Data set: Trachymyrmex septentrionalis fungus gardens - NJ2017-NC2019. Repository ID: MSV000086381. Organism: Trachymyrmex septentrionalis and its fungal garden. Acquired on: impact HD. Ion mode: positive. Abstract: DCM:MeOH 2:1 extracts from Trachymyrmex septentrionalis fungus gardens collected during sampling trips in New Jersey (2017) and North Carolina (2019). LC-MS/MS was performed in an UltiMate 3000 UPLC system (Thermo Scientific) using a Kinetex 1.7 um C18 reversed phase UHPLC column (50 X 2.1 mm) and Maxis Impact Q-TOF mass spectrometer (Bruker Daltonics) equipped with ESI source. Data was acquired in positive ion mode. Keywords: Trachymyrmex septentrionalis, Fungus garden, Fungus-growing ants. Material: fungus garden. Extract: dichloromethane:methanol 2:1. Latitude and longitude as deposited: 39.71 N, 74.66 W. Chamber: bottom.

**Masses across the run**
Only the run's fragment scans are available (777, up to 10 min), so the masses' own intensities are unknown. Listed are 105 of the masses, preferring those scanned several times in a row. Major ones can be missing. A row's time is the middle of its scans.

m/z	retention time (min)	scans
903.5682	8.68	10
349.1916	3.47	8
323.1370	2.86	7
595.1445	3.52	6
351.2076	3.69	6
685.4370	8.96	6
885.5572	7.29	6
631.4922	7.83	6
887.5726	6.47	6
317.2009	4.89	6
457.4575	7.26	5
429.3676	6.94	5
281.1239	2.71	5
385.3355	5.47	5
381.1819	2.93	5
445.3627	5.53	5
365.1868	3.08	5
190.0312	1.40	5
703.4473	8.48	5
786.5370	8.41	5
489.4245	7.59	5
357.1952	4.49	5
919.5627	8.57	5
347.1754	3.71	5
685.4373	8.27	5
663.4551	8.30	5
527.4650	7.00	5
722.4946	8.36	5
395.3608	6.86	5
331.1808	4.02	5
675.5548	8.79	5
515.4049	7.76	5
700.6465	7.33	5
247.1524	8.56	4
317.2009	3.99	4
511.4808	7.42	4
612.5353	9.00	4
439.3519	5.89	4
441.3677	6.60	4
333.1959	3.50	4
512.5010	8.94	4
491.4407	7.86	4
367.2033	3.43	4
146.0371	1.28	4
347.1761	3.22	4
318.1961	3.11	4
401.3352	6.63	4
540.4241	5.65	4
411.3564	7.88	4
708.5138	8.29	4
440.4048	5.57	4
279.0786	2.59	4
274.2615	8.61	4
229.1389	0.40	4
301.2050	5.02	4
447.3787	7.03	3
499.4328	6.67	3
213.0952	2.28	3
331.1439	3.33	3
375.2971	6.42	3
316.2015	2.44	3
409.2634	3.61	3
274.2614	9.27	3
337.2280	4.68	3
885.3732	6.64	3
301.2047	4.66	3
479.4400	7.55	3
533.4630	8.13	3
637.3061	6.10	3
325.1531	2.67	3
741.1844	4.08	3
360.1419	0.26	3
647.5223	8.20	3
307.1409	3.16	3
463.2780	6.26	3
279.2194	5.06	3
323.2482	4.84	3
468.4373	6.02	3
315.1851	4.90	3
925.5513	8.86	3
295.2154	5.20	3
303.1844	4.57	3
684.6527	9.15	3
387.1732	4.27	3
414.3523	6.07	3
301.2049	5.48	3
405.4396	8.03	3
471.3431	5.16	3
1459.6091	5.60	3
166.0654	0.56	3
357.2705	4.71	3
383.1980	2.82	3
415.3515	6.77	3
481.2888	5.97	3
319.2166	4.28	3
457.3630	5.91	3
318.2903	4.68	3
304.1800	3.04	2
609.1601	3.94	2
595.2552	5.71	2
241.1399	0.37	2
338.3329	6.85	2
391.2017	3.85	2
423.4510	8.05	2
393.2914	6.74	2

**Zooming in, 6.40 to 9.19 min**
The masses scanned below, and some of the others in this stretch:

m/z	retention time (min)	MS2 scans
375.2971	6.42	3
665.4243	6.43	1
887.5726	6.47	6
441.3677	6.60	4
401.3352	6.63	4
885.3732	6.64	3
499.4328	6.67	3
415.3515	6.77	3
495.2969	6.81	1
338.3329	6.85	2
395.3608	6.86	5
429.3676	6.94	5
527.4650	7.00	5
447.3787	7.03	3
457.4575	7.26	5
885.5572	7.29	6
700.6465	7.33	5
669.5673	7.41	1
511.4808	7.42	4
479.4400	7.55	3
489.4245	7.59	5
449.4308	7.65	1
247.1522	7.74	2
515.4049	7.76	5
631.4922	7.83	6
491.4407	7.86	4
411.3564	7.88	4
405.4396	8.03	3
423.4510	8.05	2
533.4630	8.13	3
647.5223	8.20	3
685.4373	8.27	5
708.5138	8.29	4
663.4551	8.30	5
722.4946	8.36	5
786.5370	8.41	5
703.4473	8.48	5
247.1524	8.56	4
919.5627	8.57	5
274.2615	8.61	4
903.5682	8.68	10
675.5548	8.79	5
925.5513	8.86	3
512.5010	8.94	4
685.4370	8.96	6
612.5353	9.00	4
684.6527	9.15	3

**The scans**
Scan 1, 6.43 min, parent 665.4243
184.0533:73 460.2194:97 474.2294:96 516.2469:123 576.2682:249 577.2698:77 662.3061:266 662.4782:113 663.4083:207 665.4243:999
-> Unknown.

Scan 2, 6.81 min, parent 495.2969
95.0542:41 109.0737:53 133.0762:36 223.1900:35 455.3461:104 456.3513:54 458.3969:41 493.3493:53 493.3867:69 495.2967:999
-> Not annotated.

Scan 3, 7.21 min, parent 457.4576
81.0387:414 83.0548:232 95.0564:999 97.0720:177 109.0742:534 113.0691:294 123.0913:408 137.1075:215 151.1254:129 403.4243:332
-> Losses from the precursor: 3 H2O to 403.4243. Fragments with one fitting formula: 137.1075 C8H13N2+, 123.0913 C7H11N2+.

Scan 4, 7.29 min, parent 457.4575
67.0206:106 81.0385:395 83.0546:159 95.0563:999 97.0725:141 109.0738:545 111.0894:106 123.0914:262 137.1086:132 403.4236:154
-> Fragments with one fitting formula: 123.0914 C7H11N2+.

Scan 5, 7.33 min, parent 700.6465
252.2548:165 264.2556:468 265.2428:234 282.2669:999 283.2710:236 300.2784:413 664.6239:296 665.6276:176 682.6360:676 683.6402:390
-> Best ion formula, uncertain: C42H86NO6+. This scan alone may not settle the call.

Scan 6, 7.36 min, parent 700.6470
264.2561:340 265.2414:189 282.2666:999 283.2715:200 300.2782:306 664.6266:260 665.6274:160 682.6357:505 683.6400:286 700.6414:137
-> Best ion formula, uncertain: C42H86NO6+. This scan alone may not settle the call.

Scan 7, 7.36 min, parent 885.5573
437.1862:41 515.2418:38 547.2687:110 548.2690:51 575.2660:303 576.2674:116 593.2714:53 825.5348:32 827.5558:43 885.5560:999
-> Best ion formula, uncertain: C55H73N4O6+. This spectrum alone may not be enough to confirm it.
Chance of each structure for C55H72N4O6 [M+H]+: Pheophytin-b, C=Cc1c(C)c2cc3nc(c4c5[nH]c(cc6nc(cc1[nH]2)C(C=O)=C6CC)c(C)c5C(=O)C4C(=O)OC)C(CCC(=O)OCC=C(C)CCCC(C)CCCC(C)CCCC(C)C)C3C (0.08) | C=CC1=C(C)C2=NC1=CC1=NC(=CC3=NC4=C(C5=NC(=C2)C(C)C5CCC(=O)OCC=C(C)CCCC(C)CCCC(C)CCCC(C)C)C(O)(C(=O)OC)C(=O)C4=C3C)C(CC)=C1C (0.04) | CCC1=C(C)c2cc3[nH]c(cc4nc(c5c6[nH]c(cc1n2)c(C)c6C(O)=C5C(=O)OC)C(CCC(=O)OCC=C(C)CCCC(C)CCCC(C)CCCC(C)C)=C4C)c(C)c3C(C)=O (0.03) | other (0.85)
Peaks: m/z 885.5560 precursor | m/z 575.2660 C35H35N4O4+ | m/z 547.2687 C34H35N4O3+ | m/z 515.2418 C32H35O6+ | m/z 437.1862 C28H25N2O3+

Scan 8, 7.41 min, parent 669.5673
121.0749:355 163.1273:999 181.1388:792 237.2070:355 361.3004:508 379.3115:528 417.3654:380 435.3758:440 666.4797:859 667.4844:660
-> No confident match or formula.

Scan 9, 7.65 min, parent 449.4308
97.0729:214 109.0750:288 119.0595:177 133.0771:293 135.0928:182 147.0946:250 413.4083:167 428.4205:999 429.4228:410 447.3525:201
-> Losses from the precursor: 2 H2O to 413.4083.

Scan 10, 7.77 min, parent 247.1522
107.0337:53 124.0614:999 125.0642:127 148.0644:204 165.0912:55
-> Fragments with one fitting formula: 107.0337 C3H7O4+.

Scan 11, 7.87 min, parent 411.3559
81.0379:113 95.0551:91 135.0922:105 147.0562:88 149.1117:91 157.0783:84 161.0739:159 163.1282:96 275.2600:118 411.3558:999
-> Fragments with one fitting formula: 135.0922 C8H11N2+.

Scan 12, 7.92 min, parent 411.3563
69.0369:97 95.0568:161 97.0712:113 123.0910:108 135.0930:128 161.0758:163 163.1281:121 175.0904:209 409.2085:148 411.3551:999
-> No annotation.

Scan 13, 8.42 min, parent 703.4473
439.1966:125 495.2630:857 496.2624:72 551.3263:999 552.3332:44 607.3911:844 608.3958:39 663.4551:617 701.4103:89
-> Best ion formula, uncertain: C42H65NaO5P+.
Peaks: m/z 663.4551 C42H64O4P+ loss of HNaO | m/z 607.3911 C38H56O4P+ loss of C4H9NaO | m/z 551.3263 C32H49NaO4P+ | m/z 495.2630 C28H41NaO4P+

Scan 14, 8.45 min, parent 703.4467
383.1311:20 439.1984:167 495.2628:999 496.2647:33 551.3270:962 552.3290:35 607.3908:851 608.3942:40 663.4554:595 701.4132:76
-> Best ion formula, uncertain: C42H65NaO5P+.
Peaks: m/z 663.4554 C42H64O4P+ loss of HNaO | m/z 607.3908 C38H56O4P+ loss of C4H9NaO | m/z 495.2628 C28H41NaO4P+

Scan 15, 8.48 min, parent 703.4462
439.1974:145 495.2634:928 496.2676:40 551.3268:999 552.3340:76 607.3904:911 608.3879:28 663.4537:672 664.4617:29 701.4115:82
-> Best ion formula, uncertain: C42H65NaO5P+.
Peaks: m/z 663.4537 C42H64O4P+ loss of HNaO | m/z 495.2634 C28H41NaO4P+

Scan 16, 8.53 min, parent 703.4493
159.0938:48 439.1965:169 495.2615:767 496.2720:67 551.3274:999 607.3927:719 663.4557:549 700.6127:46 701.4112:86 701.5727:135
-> Best ion formula, uncertain: C42H65NaO5P+.
Peaks: m/z 663.4557 C42H64O4P+ loss of HNaO | m/z 607.3927 C38H56O4P+ loss of C4H9NaO

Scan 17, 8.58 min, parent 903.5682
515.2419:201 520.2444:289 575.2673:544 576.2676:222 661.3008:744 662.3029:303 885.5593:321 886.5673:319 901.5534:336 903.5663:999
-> Best ion formula, uncertain: C55H75N4O7+. This spectrum alone may not be enough to confirm it.

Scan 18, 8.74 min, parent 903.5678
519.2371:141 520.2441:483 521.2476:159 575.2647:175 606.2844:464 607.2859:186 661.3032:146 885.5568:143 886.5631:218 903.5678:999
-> Best ion formula, uncertain: C55H75N4O7+. This scan alone may not settle the call.
Peaks: m/z 903.5678 precursor | m/z 661.3032 C39H41N4O6+ | m/z 606.2844 C38H40NO6+ | m/z 575.2647 C35H35N4O4+ | m/z 520.2441 C29H34N3O6+ | m/z 519.2371 C31H35O7+

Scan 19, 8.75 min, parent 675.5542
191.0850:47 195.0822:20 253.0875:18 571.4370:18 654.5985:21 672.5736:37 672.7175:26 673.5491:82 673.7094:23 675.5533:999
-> Likely inorganic or metal-containing ion.

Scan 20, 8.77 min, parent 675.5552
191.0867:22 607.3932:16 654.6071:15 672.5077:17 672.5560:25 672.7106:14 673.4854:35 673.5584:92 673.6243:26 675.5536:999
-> Likely inorganic or metal-containing ion.

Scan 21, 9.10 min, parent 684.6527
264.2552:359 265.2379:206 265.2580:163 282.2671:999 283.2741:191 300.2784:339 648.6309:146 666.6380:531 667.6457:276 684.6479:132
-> Best ion formula, uncertain: C42H86NO5+. Some main peaks are unassigned, so the spectrum may be mixed.

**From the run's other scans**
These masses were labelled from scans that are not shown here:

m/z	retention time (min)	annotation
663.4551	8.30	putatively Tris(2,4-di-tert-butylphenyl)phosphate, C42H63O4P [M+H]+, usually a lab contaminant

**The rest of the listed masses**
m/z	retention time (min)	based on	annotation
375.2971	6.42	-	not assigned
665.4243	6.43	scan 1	not assigned
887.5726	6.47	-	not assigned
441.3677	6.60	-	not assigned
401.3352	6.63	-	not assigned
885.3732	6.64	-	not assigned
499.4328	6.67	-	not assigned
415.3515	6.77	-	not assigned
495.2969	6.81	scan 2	not assigned
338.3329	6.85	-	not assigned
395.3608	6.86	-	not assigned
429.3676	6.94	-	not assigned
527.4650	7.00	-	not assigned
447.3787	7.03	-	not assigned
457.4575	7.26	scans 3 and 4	not assigned
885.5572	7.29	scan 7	tentatively C55H73N4O6+
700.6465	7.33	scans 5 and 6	tentatively C42H86NO6+
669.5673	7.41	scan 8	not assigned
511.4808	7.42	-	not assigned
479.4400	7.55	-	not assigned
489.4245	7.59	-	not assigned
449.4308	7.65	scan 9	not assigned
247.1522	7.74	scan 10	not assigned
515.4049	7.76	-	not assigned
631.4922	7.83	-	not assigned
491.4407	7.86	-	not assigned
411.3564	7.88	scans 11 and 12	not assigned
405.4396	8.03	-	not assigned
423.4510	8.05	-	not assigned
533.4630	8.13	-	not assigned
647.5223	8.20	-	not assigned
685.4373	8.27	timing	probably [M+Na]+ of the molecule that gives 663.4551 (putatively Tris(2,4-di-tert-butylphenyl)phosphate), usually a lab contaminant
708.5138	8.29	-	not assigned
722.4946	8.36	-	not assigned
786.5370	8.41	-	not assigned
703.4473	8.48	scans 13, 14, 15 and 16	tentatively C42H65NaO5P+
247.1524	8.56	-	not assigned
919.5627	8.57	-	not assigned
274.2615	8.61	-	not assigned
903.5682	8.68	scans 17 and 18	tentatively C55H75N4O7+
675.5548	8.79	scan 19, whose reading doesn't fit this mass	not assigned
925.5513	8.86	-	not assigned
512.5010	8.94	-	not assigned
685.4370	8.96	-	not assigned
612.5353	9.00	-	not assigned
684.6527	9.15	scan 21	tentatively C42H86NO5+ (the spectrum may be mixed)

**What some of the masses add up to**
- At 8.30 min, 2 masses probably come from one molecule, putatively Tris(2,4-di-tert-butylphenyl)phosphate (C42H63O4P), usually a lab contaminant: 663.4551 [M+H]+ and 685.4373 [M+Na]+.